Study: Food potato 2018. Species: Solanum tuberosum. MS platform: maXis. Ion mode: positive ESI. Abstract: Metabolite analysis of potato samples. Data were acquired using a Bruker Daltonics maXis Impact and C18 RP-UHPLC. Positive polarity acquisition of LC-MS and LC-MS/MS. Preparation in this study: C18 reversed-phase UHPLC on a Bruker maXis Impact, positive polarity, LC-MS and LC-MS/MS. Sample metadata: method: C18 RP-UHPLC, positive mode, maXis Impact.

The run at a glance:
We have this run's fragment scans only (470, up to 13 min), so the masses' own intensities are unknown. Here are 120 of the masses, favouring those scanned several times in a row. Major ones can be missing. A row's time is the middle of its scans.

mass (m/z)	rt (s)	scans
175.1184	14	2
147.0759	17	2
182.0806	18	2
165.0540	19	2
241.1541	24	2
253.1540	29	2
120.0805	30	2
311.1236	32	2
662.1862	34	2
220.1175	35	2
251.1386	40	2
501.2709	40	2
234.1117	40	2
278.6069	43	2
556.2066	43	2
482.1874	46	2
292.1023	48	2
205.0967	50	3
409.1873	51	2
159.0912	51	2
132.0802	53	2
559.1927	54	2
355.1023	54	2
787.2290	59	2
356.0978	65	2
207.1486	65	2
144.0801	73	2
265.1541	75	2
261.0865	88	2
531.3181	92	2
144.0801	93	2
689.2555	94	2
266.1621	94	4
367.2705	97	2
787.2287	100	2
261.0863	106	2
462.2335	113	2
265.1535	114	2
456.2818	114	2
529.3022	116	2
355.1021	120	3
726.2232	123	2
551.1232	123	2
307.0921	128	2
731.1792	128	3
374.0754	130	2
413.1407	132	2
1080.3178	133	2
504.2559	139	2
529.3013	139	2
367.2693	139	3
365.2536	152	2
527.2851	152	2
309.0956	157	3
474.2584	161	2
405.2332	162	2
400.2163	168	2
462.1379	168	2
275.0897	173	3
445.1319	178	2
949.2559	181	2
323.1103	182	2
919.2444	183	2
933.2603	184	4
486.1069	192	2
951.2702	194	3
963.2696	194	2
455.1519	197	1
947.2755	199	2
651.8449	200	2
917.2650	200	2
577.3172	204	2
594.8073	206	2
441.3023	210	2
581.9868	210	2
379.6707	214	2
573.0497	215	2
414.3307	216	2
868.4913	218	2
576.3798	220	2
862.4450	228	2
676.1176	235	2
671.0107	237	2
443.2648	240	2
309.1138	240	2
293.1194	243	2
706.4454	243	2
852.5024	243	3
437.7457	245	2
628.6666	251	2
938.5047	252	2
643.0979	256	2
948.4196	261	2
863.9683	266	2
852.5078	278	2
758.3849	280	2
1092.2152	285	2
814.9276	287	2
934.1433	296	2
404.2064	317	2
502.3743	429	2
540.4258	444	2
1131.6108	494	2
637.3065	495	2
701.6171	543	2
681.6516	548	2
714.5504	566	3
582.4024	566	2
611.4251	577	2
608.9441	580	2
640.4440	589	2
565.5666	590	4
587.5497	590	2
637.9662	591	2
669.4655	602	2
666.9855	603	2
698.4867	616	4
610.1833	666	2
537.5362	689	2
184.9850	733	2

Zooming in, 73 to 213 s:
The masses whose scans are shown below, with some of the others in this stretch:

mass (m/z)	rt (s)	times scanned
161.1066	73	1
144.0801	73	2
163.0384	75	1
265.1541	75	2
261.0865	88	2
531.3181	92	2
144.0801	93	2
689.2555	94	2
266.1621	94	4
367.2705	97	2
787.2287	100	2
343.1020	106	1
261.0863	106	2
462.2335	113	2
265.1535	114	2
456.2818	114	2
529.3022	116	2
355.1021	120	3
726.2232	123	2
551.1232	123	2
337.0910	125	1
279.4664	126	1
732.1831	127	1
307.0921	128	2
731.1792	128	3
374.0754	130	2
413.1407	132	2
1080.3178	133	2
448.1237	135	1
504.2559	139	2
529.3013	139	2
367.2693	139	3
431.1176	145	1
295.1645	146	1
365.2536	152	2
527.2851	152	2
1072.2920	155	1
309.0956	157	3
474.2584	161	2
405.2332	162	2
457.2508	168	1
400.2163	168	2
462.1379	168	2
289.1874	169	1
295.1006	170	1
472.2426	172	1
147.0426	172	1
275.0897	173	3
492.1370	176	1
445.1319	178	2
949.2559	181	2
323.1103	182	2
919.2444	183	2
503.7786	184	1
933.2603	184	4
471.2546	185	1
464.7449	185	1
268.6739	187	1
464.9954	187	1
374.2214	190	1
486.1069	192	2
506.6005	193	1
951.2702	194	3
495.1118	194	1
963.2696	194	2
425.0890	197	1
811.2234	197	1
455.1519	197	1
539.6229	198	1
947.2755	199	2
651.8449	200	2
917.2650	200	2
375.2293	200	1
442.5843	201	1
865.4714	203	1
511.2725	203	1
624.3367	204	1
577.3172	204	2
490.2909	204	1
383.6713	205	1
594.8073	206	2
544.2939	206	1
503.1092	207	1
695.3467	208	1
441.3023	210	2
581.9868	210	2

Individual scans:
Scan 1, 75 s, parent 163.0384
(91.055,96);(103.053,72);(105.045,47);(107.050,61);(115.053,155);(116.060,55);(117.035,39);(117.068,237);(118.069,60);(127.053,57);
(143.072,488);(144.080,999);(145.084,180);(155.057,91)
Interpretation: Ion formula probably C9H7O3+. Much of the strong signal is not assigned to this ion.

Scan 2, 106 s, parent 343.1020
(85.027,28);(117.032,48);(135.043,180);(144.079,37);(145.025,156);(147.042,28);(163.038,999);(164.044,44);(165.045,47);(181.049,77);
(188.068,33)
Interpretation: Tentatively Caffeic acid hexoside, O=C(C=Cc1ccc(O)c(O)c1)OC1OC(CO)C(O)C(O)C1O or a related isomer (C15H18O9, [M+H]+). Likely class: Cinnamic acids and derivatives.
Peak assignments: 135.043 C8H7O2+; 163.038 C9H7O3+; 181.049 C9H9O4+

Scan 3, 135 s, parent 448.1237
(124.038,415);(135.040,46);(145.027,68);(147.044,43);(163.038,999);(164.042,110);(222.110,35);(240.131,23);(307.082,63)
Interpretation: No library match. No confident formula.

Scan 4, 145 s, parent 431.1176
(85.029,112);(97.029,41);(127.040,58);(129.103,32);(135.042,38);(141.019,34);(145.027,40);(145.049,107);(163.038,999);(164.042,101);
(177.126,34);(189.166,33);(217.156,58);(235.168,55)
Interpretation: Ion C18H23O12+, likely [M+H]+ of C18H22O12; structure open.
Peak assignments: 85.029 C4H5O2+; 97.029 C5H5O2+; 127.040 C6H7O3+; 145.049 C6H9O4+; 163.038 C9H7O3+

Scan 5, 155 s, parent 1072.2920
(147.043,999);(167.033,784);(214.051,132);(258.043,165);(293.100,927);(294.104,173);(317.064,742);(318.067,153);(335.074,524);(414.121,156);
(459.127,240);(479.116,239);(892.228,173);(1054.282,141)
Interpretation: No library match. No confident formula. Losses from the precursor: H2O to 1054.282, C6H12O6 to 892.228.

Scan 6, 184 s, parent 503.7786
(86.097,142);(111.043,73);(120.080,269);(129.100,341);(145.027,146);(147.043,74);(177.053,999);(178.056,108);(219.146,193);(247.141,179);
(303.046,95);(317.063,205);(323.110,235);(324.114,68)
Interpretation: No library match. No confident formula. Low-mass fragments fit 86.097 C5H12N+.

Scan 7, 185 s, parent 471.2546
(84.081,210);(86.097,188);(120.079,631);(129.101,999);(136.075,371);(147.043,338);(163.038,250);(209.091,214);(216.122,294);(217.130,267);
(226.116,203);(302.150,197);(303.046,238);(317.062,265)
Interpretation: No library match. No confident formula. Low-mass fragments fit 86.097 C5H12N+, 84.081 C5H10N+. Possible markers: 84.081 (lysine or pipecolate immonium).

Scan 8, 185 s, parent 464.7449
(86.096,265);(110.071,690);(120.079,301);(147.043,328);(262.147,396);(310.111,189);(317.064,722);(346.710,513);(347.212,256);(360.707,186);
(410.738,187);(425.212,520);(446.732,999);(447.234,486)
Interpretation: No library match. No confident formula. Losses from the precursor: H2O to 446.732. Low-mass fragments fit 86.096 C5H12N+. Possible markers: 86.096 (leucine or isoleucine immonium).

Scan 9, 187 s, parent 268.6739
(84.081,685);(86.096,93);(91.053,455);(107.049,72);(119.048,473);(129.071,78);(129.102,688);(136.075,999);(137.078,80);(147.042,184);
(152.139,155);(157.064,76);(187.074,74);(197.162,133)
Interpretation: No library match. No confident formula.

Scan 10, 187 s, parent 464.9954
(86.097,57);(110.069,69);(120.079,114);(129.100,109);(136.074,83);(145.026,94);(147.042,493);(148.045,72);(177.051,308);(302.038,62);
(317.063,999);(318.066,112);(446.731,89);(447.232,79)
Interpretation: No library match. No confident formula. Low-mass fragments fit 86.097 C5H12N+.

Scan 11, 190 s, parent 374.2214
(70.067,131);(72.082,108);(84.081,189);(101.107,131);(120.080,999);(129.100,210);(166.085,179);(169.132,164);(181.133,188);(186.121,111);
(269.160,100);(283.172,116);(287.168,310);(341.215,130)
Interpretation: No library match. No confident formula. Low-mass fragments fit 101.107 C5H13N2+, 84.081 C5H10N+, 72.082 C4H10N+. Possible markers: 84.081 (lysine or pipecolate immonium).

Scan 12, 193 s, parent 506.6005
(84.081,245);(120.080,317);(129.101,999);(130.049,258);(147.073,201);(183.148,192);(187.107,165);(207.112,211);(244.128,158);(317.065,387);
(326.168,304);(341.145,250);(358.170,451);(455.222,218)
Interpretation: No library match. No confident formula. Low-mass fragments fit 84.081 C5H10N+. Possible markers: 84.081 (lysine or pipecolate immonium).

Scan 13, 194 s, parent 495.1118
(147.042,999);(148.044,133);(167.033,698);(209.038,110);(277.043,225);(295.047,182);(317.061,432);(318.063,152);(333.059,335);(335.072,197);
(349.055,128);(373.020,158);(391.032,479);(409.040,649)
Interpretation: Likely calcium adduct ion: CaC13H30N3O12Cl+.

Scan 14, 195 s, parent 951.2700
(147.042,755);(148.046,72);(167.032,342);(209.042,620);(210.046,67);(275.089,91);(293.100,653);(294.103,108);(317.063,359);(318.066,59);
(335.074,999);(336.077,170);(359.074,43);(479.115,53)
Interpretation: Ion C43H51O24+, likely [M+H]+ of C43H50O24; structure open. Likely class: Flavonoids.
Peak assignments: 147.042 C9H7O2+; 167.032 C8H7O4+; 209.042 C10H9O5+; 275.089 C15H15O5+; 293.100 C15H17O6+; 317.063 C16H13O7+; 335.074 C16H15O8+; 359.074 C18H15O8+

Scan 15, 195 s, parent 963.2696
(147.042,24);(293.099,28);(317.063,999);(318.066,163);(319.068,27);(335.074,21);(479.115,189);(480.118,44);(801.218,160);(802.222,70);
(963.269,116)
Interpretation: Tentatively COc1cc(C=CC(=O)OC2C(C)OC(OCC3OC(Oc4cc5c(OC6OC(CO)C(O)C(O)C6O)cc(O)cc5[o+]c4-c4cc(O)c(O)c(OC)c4)C(O)C(O)C3O)C(O)C2O)ccc1O or a related isomer (C44H51O24, [M]+). Likely class: Flavonoids.
Structure candidates for C44H51O24 [M]+, most likely first: COc1cc(C=CC(=O)OC2C(C)OC(OCC3OC(Oc4cc5c(OC6OC(CO)C(O)C(O)C6O)cc(O)cc5[o+]c4-c4cc(O)c(O)c(OC)c4)C(O)C(O)C3O)C(O)C2O)ccc1O 0.33; COc1ccc(C=CC(=O)OC2C(C)OC(OCC3OC(Oc4cc5c(OC6OC(CO)C(O)C(O)C6O)cc(O)cc5[o+]c4-c4cc(O)c(O)c(OC)c4)C(O)C(O)C3O)C(O)C2O)cc1O 0.04; COc1cc(C=CC(=O)OC2C(O)C(C)OC(OC3C(CO)OC(Oc4cc5c(OC6OC(CO)C(O)C(O)C6O)cc(O)cc5[o+]c4-c4cc(O)c(O)c(OC)c4)C(O)C3O)C2O)ccc1O 0.04; other 0.59
Peak assignments: 317.063 C16H13O7+; 479.115 C22H23O12+; 801.218 C38H41O19+; 963.269 precursor

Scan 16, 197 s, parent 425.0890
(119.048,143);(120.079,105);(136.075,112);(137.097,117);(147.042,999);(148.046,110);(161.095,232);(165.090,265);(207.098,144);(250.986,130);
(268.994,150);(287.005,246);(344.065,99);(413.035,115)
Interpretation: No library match. No confident formula. Low-mass fragments fit 137.097 C9H13O+.

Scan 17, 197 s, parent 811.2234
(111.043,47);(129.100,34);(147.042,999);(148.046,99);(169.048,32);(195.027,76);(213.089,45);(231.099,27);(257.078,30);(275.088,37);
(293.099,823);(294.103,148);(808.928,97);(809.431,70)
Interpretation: Ion formula probably C36H43O21+.
Peak assignments: 111.043 C6H7O2+; 147.042 C9H7O2+; 195.027 C9H7O5+; 213.089 C14H13O2+; 293.099 C15H17O6+

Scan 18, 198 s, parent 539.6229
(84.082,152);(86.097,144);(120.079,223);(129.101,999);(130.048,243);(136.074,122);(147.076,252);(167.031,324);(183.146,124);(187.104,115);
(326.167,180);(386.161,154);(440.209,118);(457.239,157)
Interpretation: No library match. No confident formula. Low-mass fragments fit 86.097 C5H12N+.

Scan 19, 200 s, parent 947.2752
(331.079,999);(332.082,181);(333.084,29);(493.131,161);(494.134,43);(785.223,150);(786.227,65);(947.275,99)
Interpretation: Tentatively Malvidin-3-(p-coumaroyl)-rutinoside-5-glucoside, COc1cc(-c2[o+]c3cc(O)cc(OC4OC(CO)C(O)C(O)C4O)c3cc2OC2OC(COC3OC(C)C(OC(=O)C=Cc4ccc(O)cc4)C(O)C3O)C(O)C(O)C2O)cc(OC)c1O or a related isomer (C44H51O23, [M]+). Likely class: Flavonoids.
Peak assignments: 331.079 C17H15O7+; 493.131 C23H25O12+; 785.223 C38H41O18+; 947.275 precursor

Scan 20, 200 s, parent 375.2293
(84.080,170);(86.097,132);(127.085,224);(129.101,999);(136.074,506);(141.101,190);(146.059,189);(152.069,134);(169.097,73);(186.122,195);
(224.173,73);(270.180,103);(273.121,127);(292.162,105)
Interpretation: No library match. No confident formula. Low-mass fragments fit 86.097 C5H12N+, 84.080 C5H10N+. Possible markers: 84.080 (lysine or pipecolate immonium).

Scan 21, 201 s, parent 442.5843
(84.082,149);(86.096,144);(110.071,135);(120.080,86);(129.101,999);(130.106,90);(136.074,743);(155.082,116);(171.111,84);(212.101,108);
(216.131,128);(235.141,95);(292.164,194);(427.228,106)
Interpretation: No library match. No confident formula. Low-mass fragments fit 86.096 C5H12N+, 84.082 C5H10N+.

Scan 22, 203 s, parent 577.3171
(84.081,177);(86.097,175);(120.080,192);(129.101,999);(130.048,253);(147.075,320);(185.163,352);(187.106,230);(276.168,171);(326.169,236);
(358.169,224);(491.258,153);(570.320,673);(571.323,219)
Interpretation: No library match. No confident formula. Low-mass fragments fit 147.075 C5H11N2O3+, 86.097 C5H12N+, 84.081 C5H10N+. Possible markers: 86.097 (leucine or isoleucine immonium), 84.081 (lysine or pipecolate immonium).

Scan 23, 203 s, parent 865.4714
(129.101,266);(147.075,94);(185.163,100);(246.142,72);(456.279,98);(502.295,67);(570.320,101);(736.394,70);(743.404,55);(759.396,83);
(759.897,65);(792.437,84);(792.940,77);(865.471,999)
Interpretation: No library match. No confident formula. Low-mass fragments fit 147.075 C5H11N2O3+.

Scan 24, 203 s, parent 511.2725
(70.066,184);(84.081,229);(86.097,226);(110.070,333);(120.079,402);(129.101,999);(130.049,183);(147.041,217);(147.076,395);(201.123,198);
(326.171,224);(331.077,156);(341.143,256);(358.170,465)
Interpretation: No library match. No confident formula. Low-mass fragments fit 86.097 C5H12N+, 84.081 C5H10N+, 70.066 C4H8N+. Possible markers: 86.097 (leucine or isoleucine immonium), 84.081 (lysine or pipecolate immonium), 70.066 (proline immonium).

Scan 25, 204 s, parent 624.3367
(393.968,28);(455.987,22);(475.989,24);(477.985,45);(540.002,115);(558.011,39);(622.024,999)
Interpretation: Ion formula probably C32H50NO11+. This spectrum alone may not be enough to confirm it. Much of the strong signal is not assigned to this ion.

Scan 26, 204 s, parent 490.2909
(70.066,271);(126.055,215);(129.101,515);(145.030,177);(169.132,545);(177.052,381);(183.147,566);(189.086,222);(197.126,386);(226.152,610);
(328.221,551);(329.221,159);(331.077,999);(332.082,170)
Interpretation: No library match. No confident formula. Low-mass fragments fit 70.066 C4H8N+. Possible markers: 70.066 (proline immonium).

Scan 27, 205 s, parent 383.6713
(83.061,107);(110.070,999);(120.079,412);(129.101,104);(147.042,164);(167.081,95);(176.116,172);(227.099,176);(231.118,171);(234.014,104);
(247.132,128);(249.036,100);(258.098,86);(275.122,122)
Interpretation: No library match. No confident formula. Low-mass fragments fit 83.061 C4H7N2+.

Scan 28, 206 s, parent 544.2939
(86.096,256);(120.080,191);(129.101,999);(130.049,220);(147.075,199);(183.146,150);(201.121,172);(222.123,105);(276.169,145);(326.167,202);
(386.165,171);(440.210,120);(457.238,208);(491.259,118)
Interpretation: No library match. No confident formula. Low-mass fragments fit 147.075 C5H11N2O3+, 120.080 C8H10N+, 86.096 C5H12N+. Possible markers: 120.080 (phenylalanine immonium), 86.096 (leucine or isoleucine immonium).

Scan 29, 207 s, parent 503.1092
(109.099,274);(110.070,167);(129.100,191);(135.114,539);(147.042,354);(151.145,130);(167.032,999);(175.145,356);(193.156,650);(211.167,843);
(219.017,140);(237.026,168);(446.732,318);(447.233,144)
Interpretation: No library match. No confident formula.

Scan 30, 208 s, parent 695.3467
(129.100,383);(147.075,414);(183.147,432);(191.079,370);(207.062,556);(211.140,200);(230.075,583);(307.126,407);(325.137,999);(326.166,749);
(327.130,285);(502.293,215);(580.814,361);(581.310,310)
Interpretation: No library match. No confident formula. Low-mass fragments fit 147.075 C5H11N2O3+.

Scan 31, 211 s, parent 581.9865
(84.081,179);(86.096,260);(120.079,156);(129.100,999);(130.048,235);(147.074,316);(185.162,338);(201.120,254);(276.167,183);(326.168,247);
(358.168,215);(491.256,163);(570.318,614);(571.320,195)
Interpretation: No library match. No confident formula. Low-mass fragments fit 86.096 C5H12N+, 84.081 C5H10N+. Possible markers: 86.096 (leucine or isoleucine immonium), 84.081 (lysine or pipecolate immonium).

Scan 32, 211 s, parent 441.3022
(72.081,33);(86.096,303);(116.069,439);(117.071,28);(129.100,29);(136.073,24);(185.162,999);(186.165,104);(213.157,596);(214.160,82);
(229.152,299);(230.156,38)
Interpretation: The ion is C22H41N4O5+. A better scan would help confirm this. Much of the strong signal is not assigned to this ion.

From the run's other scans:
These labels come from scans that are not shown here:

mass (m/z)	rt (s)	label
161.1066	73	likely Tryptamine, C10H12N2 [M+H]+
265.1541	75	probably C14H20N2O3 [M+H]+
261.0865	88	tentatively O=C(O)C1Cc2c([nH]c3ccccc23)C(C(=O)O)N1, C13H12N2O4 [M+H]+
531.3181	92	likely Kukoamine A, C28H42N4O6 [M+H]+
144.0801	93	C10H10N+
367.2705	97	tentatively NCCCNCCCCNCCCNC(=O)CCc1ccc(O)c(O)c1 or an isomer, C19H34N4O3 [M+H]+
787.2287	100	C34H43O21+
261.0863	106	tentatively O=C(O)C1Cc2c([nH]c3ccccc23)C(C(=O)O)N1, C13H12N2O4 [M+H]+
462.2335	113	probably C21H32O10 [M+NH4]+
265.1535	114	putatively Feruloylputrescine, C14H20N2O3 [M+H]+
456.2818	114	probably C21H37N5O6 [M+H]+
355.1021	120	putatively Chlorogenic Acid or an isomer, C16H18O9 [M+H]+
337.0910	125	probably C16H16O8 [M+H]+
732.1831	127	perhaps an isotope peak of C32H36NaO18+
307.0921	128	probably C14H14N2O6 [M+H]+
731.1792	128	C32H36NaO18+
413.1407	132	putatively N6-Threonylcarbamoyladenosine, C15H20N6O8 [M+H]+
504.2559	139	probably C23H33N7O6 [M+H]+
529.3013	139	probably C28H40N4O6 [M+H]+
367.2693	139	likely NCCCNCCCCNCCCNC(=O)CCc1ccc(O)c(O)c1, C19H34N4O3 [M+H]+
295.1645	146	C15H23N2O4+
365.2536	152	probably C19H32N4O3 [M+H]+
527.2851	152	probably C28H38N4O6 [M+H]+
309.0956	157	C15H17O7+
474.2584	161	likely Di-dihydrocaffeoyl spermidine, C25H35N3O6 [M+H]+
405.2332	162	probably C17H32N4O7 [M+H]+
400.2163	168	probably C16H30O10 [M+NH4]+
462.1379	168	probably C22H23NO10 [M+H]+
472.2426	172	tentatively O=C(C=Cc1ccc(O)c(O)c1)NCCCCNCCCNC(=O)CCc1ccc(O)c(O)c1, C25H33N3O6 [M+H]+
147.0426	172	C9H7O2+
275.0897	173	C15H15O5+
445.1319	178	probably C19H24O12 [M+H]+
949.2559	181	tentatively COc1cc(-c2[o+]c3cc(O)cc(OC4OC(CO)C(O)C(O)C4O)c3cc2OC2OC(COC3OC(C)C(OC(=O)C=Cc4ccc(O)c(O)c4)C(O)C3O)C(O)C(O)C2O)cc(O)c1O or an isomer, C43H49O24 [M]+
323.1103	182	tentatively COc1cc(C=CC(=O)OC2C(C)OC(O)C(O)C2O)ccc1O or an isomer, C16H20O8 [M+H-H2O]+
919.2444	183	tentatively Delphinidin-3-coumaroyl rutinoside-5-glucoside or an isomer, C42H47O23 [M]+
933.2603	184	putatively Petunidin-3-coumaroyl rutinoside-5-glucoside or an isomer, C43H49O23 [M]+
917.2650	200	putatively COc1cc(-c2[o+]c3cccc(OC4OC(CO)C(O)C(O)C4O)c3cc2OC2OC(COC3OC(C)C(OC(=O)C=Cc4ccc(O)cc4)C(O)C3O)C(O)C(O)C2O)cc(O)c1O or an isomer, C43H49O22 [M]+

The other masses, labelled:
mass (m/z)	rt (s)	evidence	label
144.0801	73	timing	probably [M+H-NH3]+ of the molecule that gives 161.1066 (likely Tryptamine)
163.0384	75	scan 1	tentatively C9H7O3+ (the spectrum may be mixed)
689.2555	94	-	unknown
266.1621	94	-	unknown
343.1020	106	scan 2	tentatively Caffeic acid hexoside or an isomer, C15H18O9 [M+H]+
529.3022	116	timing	probably [2M+H]+ of the molecule that gives 265.1535 (putatively Feruloylputrescine)
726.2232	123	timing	probably [2M+NH4]+ of the molecule that gives 355.1021 (putatively Chlorogenic Acid or an isomer)
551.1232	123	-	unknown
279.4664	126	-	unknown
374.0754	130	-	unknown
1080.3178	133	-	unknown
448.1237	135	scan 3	unknown
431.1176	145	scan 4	probably C18H22O12 [M+H]+
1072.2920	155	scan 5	unknown
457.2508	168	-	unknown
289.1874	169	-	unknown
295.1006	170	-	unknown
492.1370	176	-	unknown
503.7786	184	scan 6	unknown
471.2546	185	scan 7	unknown
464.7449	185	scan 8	unknown
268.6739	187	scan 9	unknown
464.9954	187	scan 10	unknown
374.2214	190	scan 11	unknown
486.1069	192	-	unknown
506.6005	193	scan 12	unknown
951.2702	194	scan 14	probably C43H50O24 [M+H]+
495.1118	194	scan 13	probably a calcium adduct ion
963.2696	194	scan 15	tentatively COc1cc(C=CC(=O)OC2C(C)OC(OCC3OC(Oc4cc5c(OC6OC(CO)C(O)C(O)C6O)cc(O)cc5[o+]c4-c4cc(O)c(O)c(OC)c4)C(O)C(O)C3O)C(O)C2O)ccc1O or an isomer, C44H51O24 [M]+
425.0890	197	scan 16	unknown
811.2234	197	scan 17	tentatively C36H43O21+
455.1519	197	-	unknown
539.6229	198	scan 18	unknown
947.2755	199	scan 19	tentatively Malvidin-3-(p-coumaroyl)-rutinoside-5-glucoside or an isomer, C44H51O23 [M]+
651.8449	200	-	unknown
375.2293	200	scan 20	unknown
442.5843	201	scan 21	unknown
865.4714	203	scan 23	unknown
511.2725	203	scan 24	unknown
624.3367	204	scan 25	tentatively C32H50NO11+ (the spectrum may be mixed)
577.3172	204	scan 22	unknown
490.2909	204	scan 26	unknown
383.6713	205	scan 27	unknown
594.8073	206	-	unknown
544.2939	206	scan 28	unknown
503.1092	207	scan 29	unknown
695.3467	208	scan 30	unknown
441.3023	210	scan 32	probably C22H41N4O5+ (the spectrum may be mixed)
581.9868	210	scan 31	unknown

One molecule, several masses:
- At 73 s, 2 masses probably come from one molecule, likely Tryptamine (C10H12N2): 161.1066 [M+H]+ and 144.0801 [M+H-NH3]+.
- At 114 s, 2 masses probably come from one molecule, putatively Feruloylputrescine (C14H20N2O3): 265.1535 [M+H]+ and 529.3022 [2M+H]+.
- At 120 s, 2 masses probably come from one molecule, putatively Chlorogenic Acid or an isomer (C16H18O9): 355.1021 [M+H]+ and 726.2232 [2M+NH4]+.